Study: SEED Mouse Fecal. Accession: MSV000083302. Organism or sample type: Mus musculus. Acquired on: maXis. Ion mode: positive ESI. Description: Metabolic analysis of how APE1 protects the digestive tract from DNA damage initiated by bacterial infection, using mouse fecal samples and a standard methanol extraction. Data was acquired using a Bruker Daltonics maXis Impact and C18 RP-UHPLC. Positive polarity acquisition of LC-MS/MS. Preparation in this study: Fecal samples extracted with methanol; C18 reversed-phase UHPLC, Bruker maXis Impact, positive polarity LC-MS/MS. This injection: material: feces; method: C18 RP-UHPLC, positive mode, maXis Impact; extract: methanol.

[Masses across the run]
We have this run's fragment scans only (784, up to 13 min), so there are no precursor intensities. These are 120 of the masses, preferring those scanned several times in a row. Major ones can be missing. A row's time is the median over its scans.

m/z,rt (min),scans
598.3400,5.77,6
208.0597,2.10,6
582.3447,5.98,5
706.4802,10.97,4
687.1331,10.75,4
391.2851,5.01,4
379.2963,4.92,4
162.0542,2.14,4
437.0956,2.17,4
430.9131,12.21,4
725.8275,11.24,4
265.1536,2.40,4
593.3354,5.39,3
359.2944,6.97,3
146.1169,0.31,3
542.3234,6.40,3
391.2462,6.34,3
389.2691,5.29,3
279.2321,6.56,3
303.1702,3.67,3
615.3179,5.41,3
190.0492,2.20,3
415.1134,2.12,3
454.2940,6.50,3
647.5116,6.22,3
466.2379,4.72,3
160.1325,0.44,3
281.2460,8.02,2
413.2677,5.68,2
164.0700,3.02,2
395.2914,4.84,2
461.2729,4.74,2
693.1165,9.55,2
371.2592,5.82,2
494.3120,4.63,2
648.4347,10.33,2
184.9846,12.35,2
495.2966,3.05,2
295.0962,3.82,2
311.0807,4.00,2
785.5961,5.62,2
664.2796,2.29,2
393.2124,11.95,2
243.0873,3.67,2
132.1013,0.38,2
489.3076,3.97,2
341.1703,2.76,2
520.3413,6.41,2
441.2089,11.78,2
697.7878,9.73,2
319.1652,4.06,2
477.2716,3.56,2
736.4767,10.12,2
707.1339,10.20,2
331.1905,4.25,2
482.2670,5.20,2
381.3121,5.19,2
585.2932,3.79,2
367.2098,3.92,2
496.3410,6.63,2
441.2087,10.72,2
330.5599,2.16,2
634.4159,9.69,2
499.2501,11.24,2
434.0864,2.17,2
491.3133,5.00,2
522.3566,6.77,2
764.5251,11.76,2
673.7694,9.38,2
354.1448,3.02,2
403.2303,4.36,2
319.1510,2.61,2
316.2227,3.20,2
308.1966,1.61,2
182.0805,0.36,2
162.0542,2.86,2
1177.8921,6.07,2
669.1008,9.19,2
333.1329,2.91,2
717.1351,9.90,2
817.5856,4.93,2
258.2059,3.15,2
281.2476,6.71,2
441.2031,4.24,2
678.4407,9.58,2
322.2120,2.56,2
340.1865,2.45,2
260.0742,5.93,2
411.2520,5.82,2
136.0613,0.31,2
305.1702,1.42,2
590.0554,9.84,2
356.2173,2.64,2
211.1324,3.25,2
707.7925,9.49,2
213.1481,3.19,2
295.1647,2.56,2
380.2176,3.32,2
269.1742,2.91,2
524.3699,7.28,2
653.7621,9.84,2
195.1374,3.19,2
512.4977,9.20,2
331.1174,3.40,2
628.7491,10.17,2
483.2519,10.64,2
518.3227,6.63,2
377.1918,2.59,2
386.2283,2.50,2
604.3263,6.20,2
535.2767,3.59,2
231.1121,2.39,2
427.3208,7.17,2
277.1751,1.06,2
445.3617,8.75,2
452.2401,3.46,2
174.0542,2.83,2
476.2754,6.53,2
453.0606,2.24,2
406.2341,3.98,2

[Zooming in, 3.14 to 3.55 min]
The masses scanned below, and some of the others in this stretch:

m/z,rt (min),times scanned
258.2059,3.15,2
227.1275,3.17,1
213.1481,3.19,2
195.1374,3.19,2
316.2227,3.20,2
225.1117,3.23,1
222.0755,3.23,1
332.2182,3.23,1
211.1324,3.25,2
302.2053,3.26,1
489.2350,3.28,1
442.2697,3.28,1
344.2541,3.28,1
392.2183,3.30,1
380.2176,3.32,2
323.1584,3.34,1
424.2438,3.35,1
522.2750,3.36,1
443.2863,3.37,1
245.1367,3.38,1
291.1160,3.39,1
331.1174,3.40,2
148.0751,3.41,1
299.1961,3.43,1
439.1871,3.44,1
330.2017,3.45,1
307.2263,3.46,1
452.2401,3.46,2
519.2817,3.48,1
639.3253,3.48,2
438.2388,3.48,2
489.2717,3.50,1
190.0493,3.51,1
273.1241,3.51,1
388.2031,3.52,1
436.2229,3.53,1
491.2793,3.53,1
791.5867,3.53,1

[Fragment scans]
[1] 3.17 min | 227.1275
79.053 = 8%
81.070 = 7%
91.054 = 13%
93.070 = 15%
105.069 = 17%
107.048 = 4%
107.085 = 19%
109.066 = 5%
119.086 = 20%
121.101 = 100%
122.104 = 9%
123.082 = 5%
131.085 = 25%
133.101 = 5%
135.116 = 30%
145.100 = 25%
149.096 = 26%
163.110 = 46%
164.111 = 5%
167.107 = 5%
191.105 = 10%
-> Assigned product ions: 163.110 C11H15O+, 149.096 C10H13O+, 145.100 C11H13+, 135.116 C10H15+, 131.085 C10H11+, 121.101 C9H13+. Ion C12H19O4+, likely [M+H]+ of C12H18O4; structure open. Estimated probability 0.93.
Chance of each structure for C12H18O4 [M+H]+: 12-hydroxyjasmonic acid, O=C(O)CC1CCC(=O)C1CC=CCCO: 0.16; 5-[4-(5-oxooxolan-2-yl)butyl]oxolan-2-one, O=C1CCC(CCCCC2CCC(=O)O2)O1: 0.10; 3-(2-oxo-1-oxaspiro[4.5]decan-4-yl)propanoic acid, O=C(O)CCC1CC(=O)OC12CCCCC2: 0.03; none of these: 0.71

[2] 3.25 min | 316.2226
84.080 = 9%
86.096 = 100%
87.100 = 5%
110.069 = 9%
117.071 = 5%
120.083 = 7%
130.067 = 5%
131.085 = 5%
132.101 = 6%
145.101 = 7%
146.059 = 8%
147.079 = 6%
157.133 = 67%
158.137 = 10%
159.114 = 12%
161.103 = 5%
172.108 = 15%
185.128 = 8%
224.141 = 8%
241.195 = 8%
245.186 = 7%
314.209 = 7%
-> Ion C15H30N3O4+, likely [M+H]+ of C15H29N3O4; structure open. A better scan would help confirm this. Estimated probability 0.92.

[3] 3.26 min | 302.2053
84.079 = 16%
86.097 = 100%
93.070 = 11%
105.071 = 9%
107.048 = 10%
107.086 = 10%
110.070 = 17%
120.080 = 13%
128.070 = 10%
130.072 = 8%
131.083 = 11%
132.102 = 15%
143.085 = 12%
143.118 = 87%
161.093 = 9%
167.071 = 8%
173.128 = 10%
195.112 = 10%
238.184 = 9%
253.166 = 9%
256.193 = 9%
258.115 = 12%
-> Ion C14H28N3O4+, likely [M+H]+ of C14H27N3O4; structure open. A better scan would help confirm this. Estimated probability 0.88.

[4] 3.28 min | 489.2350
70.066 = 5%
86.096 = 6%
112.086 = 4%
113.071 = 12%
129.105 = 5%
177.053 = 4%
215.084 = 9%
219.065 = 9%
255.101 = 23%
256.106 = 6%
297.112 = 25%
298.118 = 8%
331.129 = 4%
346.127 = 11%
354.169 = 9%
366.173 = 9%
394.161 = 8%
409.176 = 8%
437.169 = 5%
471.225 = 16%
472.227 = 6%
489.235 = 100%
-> Tentative formulas, best first: C24H33N4O7+, score 0.19. Losses from the precursor: H2O to 471.225. Fragments with one fitting formula: 86.096 C5H12N+, 70.066 C4H8N+. Commonly read as 86.096 (leucine or isoleucine immonium), 70.066 (proline immonium), though other structures fit.

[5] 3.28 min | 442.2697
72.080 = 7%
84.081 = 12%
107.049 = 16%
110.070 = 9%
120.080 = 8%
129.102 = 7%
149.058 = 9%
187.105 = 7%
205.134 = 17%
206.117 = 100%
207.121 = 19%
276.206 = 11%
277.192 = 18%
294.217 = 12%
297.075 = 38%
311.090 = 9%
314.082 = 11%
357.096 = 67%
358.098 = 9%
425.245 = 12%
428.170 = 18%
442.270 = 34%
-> Ion formula probably C25H36N3O4+. Estimated probability 0.67.
Chance of each structure for C25H35N3O4 [M+H]+: NCCCCN(CCCNC(=O)CCc1ccc(O)cc1)C(=O)CCc1ccc(O)cc1 (in silico): 0.12; O=C(CCc1ccc(O)cc1)NCCCCNCCCNC(=O)CCc1ccc(O)cc1 (in silico): 0.03; none of these: 0.85

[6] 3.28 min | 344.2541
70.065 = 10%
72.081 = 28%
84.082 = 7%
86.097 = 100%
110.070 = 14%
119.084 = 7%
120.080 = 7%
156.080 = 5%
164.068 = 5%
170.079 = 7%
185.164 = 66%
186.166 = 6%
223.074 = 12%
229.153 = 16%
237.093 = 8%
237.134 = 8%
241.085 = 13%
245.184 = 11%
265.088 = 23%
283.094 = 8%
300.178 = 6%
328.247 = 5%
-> Fragments: 185.164 C10H21N2O+, 86.097 C5H12N+, 72.081 C4H10N+. Ion formula probably C17H34N3O4+. Estimated probability 0.52.
Chance of each structure for C17H33N3O4 [M+H]+: Leu-Val-Ile, CCC(C)C(NC(=O)C(NC(=O)C(N)CC(C)C)C(C)C)C(=O)O: 0.10; Ile-Val-Leu, CCC(C)C(N)C(=O)NC(C(=O)NC(CC(C)C)C(=O)O)C(C)C: 0.06; Leu-Val-Leu, CC(C)CC(N)C(=O)NC(C(=O)NC(CC(C)C)C(=O)O)C(C)C: 0.05; Val-Ile-Leu, CCC(C)C(NC(=O)C(N)C(C)C)C(=O)NC(CC(C)C)C(=O)O: 0.05; none of these: 0.74

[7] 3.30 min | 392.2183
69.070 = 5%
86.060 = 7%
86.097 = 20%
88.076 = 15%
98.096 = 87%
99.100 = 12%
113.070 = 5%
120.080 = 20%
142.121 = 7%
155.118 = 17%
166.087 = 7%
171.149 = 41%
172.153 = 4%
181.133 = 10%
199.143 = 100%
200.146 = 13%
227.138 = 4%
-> Ion formula probably C20H30N3O5+. Estimated probability 0.62.

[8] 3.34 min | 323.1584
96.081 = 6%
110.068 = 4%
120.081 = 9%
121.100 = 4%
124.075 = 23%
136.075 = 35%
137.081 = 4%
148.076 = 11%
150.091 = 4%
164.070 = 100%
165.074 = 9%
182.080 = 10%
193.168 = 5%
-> Peaks explained: 164.070 C9H10NO2+, 136.075 C8H10NO+. Ion formula C16H23N2O5+; adduct and structure open. Estimated probability 0.98.

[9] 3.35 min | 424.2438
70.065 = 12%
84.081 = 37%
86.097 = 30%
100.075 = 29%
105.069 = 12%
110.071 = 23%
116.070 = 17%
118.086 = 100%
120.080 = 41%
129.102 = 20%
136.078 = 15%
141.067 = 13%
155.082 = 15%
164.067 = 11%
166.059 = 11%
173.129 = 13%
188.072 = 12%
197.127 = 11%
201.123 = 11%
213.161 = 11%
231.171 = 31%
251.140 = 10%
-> Ion C21H34N3O6+, likely [M+H]+ of C21H33N3O6; structure open. Estimated probability 0.87. Class: Carboxylic acids and derivatives. A better scan would help confirm this.

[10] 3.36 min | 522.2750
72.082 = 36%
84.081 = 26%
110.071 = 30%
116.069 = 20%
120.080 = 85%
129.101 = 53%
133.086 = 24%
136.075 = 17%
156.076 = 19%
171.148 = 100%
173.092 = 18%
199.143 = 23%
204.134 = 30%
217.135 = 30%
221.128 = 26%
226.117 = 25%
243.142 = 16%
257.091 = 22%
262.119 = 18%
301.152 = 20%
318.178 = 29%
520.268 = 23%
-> Fragments with one fitting formula: 116.069 C5H10NO2+, 84.081 C5H10N+, 72.082 C4H10N+. Commonly read as 84.081 (lysine or pipecolate immonium), though other structures fit.

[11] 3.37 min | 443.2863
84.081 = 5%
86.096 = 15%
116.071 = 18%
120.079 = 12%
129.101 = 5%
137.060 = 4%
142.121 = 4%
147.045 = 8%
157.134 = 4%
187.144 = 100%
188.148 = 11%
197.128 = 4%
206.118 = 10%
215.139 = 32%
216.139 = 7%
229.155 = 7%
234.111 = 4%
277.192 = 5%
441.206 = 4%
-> Ion formula probably C21H39N4O6+. Estimated probability 0.69.

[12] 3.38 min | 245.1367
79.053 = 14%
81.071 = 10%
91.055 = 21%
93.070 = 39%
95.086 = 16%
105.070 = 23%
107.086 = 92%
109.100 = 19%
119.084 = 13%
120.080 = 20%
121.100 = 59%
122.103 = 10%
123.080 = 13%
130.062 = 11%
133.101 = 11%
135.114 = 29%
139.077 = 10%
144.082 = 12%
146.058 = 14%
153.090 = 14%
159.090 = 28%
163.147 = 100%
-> Tentative formulas, best first: C12H21O5+, score 0.20; C16H21S+, score 0.18. Fragments with one fitting formula: 107.086 C8H11+, 105.070 C8H9+, 95.086 C7H11+, 93.070 C7H9+, 81.071 C6H9+.

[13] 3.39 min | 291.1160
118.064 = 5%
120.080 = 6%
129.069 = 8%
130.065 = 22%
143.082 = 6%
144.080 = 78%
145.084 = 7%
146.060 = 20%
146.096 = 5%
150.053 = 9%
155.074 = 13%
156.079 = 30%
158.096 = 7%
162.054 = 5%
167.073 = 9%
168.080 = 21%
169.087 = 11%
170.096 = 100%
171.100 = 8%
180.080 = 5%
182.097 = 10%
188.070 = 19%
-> Ion C15H19N2O2S+, likely [M+H]+ of C15H18N2O2S; structure open. Estimated probability 0.87.
Chance of each structure for C15H18N2O2S [M+H]+: CSCCC1NC(C(=O)O)Cc2c1[nH]c1ccccc21 (in silico): 0.18; none of these: 0.82

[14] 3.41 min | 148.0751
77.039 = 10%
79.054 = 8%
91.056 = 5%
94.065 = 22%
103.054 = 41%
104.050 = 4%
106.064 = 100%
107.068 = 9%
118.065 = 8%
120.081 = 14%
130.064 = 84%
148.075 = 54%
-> Assigned product ions: 130.064 C9H8N+, 106.064 C7H8N+, 103.054 C8H7+, 94.065 C6H8N+. Ion formula C9H10NO+; adduct and structure open. Estimated probability 1.00. Class: Quinolines and derivatives.

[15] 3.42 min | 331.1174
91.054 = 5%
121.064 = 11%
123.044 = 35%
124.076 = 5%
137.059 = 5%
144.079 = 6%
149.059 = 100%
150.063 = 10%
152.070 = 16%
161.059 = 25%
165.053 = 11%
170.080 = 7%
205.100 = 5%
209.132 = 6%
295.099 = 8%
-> Ion formula probably C18H19O6+. A better scan would help confirm this. Estimated probability 0.89.

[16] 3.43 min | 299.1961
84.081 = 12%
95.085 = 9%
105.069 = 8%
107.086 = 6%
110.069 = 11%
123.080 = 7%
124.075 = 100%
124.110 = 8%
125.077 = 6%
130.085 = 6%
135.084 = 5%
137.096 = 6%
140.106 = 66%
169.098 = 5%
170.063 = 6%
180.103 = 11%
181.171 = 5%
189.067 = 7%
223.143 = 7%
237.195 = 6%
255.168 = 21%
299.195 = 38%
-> Tentative formulas, best first: C15H27N2O4+, score 0.43. Fragments with one fitting formula: 107.086 C8H11+, 84.081 C5H10N+.

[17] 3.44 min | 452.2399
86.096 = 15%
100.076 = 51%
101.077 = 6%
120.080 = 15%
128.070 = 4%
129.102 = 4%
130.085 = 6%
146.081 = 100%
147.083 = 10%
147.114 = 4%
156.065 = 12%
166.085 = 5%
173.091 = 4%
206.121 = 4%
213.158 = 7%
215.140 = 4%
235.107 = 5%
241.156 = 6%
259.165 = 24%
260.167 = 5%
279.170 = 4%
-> Ion C22H34N3O7+, likely [M+H]+ of C22H33N3O7; structure open. Estimated probability 0.84. Class: Carboxylic acids and derivatives. A better scan would help confirm this.

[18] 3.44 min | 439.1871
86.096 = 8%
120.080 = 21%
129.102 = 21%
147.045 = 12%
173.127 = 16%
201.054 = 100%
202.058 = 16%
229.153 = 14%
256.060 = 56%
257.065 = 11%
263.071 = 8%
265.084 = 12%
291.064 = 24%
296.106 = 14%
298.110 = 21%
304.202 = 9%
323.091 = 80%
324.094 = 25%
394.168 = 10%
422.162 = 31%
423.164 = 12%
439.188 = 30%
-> Assigned product ions: 422.162 C24H24NO6+, 323.091 C19H15O5+, 291.064 C18H11O4+, 256.060 C14H10NO4+, 201.054 C12H9O3+, 129.102 C6H13N2O+. Ion C24H27N2O6+, likely [M+H]+ of C24H26N2O6; structure open. Estimated probability 0.82.

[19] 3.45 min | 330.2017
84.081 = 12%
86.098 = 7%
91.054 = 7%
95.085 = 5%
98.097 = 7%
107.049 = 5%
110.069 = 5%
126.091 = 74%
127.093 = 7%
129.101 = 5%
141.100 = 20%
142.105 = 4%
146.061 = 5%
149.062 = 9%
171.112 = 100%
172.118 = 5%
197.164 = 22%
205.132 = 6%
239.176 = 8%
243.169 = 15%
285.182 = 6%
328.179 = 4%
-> Assigned product ions: 197.164 C11H21N2O+, 171.112 C8H15N2O2+, 141.100 C7H13N2O+, 126.091 C7H12NO+. Ion formula C15H28N3O5+; adduct and structure open. Estimated probability 0.92.

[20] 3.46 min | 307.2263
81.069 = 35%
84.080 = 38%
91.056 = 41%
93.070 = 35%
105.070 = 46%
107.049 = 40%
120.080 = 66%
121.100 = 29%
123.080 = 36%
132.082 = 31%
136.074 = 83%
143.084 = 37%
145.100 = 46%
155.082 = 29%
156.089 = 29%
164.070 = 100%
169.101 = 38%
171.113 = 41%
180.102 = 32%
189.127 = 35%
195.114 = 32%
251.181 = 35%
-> Fragments with one fitting formula: 105.070 C8H9+, 93.070 C7H9+, 84.080 C5H10N+. Commonly read as 84.080 (lysine or pipecolate immonium), though other structures fit.

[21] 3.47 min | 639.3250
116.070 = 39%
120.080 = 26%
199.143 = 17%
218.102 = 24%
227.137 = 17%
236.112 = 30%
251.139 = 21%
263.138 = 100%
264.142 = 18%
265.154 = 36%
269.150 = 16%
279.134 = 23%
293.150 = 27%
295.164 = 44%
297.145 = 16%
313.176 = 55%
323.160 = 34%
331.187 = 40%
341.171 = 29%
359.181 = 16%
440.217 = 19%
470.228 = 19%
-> Ion C30H47N4O11+, likely [M+H]+ of C30H46N4O11; structure open. A better scan would help confirm this. Estimated probability 0.85.
Chance of each structure for C30H46N4O11 [M+H]+: CC(C)CC(NC(=O)C(NCC(=O)C(O)C(O)C(O)CO)C(C)O)C(=O)NC(Cc1ccccc1)C(=O)N1CCCC1C(=O)O (in silico): 0.07; CCC(C)C(NC(=O)C(NCC(=O)C(O)C(O)C(O)CO)C(C)O)C(=O)NC(Cc1ccccc1)C(=O)N1CCCC1C(=O)O (in silico): 0.07; none of these: 0.86

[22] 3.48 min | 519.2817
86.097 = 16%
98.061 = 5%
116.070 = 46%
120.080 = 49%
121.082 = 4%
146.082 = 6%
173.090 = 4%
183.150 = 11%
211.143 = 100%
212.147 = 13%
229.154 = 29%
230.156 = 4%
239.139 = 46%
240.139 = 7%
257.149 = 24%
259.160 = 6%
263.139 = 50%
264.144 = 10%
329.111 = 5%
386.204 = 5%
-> Fragments: 263.139 C14H19N2O3+, 239.139 C12H19N2O3+, 229.154 C11H21N2O3+, 211.143 C11H19N2O2+, 120.080 C8H10N+, 116.070 C5H10NO2+. Ion C26H39N4O7+, likely [M+H]+ of C26H38N4O7; structure open. Estimated probability 0.89. Class: Carboxylic acids and derivatives.

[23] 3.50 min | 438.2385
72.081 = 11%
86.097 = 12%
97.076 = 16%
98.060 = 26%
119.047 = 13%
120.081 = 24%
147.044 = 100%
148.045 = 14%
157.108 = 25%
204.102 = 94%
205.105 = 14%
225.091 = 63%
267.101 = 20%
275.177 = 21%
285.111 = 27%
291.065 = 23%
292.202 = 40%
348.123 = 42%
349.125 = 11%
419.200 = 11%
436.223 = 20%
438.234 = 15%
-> Likely Dicoumaroyl Spermidine, O=C(C=Cc1ccc(O)cc1)NCCCCNCCCNC(=O)C=Cc1ccc(O)cc1 or a close isomer (C25H31N3O4, [M+H]+). Estimated probability 0.73.
Chance of each structure for C25H31N3O4 [M+H]+: Dicoumaroyl Spermidine, O=C(C=Cc1ccc(O)cc1)NCCCCNCCCNC(=O)C=Cc1ccc(O)cc1: 0.48; O=C1CC(c2ccc(O)cc2)NCCCN(C(=O)C=Cc2ccc(O)cc2)CCCCN1: 0.18; none of these: 0.34

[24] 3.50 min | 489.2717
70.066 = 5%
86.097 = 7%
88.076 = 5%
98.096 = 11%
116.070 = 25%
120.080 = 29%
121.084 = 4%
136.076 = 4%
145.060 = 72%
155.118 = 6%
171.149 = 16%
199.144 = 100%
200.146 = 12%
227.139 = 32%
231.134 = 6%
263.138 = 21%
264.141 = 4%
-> Ion formula probably C25H37N4O6+. Estimated probability 0.64.

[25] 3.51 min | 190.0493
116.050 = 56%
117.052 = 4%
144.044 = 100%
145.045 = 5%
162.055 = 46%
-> Peaks explained: 144.044 C9H6NO+, 116.050 C8H6N+. Tentatively Kynurenic acid, O=C(O)c1cc(=O)c2ccccc2[nH]1 or a related isomer (C10H7NO3, [M+H]+). Estimated probability 0.52. Class: Quinolines and derivatives.
Chance of each structure for C10H7NO3 [M+H]+: Kynurenic acid, O=C(O)c1cc(=O)c2ccccc2[nH]1: 0.38; 8-hydroxy-2-quinolinecarboxylic acid, O=C(O)c1ccc2cccc(O)c2n1: 0.05; none of these: 0.57

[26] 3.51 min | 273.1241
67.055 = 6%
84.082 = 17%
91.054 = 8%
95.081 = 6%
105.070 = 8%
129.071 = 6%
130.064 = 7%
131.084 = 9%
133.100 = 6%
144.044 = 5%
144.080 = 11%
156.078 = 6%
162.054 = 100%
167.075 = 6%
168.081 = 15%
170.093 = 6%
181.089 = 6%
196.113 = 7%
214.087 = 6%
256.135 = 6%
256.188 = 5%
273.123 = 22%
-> Tentative formulas, best first: C15H17N2O3+, score 0.72. If right, neutral C15H16N2O3, [M+H]+. Losses from the precursor: C5H7NO3 to 144.080. Fragments with one fitting formula: 105.070 C8H9+, 84.082 C5H10N+, 67.055 C5H7+. Commonly read as 84.082 (lysine or pipecolate immonium), though other structures fit.

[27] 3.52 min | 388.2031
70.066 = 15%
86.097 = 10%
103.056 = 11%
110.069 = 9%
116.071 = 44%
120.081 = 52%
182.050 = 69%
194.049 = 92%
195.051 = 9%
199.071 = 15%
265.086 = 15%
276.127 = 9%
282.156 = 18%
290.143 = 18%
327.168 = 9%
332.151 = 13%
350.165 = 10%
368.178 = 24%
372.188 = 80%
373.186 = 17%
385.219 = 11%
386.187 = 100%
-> Fragments with one fitting formula: 120.081 C8H10N+, 116.071 C5H10NO2+, 86.097 C5H12N+, 70.066 C4H8N+. Commonly read as 120.081 (phenylalanine immonium), though other structures fit.

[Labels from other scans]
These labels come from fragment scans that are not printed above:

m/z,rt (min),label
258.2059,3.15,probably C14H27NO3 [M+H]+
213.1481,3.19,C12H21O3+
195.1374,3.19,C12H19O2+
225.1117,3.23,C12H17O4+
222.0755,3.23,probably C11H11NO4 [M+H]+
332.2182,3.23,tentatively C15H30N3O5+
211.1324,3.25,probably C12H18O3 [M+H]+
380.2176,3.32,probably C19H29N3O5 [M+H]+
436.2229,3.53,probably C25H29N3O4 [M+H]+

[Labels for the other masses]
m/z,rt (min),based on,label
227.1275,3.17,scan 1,probably C12H18O4 [M+H]+
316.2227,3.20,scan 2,probably C15H29N3O4 [M+H]+
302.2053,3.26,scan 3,probably C14H27N3O4 [M+H]+
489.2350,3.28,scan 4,unassigned
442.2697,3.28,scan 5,tentatively C25H36N3O4+
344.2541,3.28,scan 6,tentatively C17H34N3O4+
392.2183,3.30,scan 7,tentatively C20H30N3O5+
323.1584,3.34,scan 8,C16H23N2O5+
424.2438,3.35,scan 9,probably C21H33N3O6 [M+H]+
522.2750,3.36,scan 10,unassigned
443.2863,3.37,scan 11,tentatively C21H39N4O6+
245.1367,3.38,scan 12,unassigned
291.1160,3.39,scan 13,probably C15H18N2O2S [M+H]+
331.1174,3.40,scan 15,tentatively C18H19O6+
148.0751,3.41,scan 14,C9H10NO+
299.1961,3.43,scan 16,unassigned
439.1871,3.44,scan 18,probably C24H26N2O6 [M+H]+
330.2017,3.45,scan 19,C15H28N3O5+
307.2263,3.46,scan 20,unassigned
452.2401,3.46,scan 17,probably C22H33N3O7 [M+H]+
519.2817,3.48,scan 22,probably C26H38N4O7 [M+H]+
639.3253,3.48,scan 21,probably C30H46N4O11 [M+H]+
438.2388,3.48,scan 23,"likely Dicoumaroyl Spermidine or an isomer, C25H31N3O4 [M+H]+"
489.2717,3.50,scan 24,tentatively C25H37N4O6+
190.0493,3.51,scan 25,"tentatively Kynurenic acid or an isomer, C10H7NO3 [M+H]+"
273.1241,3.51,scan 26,unassigned
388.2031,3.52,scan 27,unassigned
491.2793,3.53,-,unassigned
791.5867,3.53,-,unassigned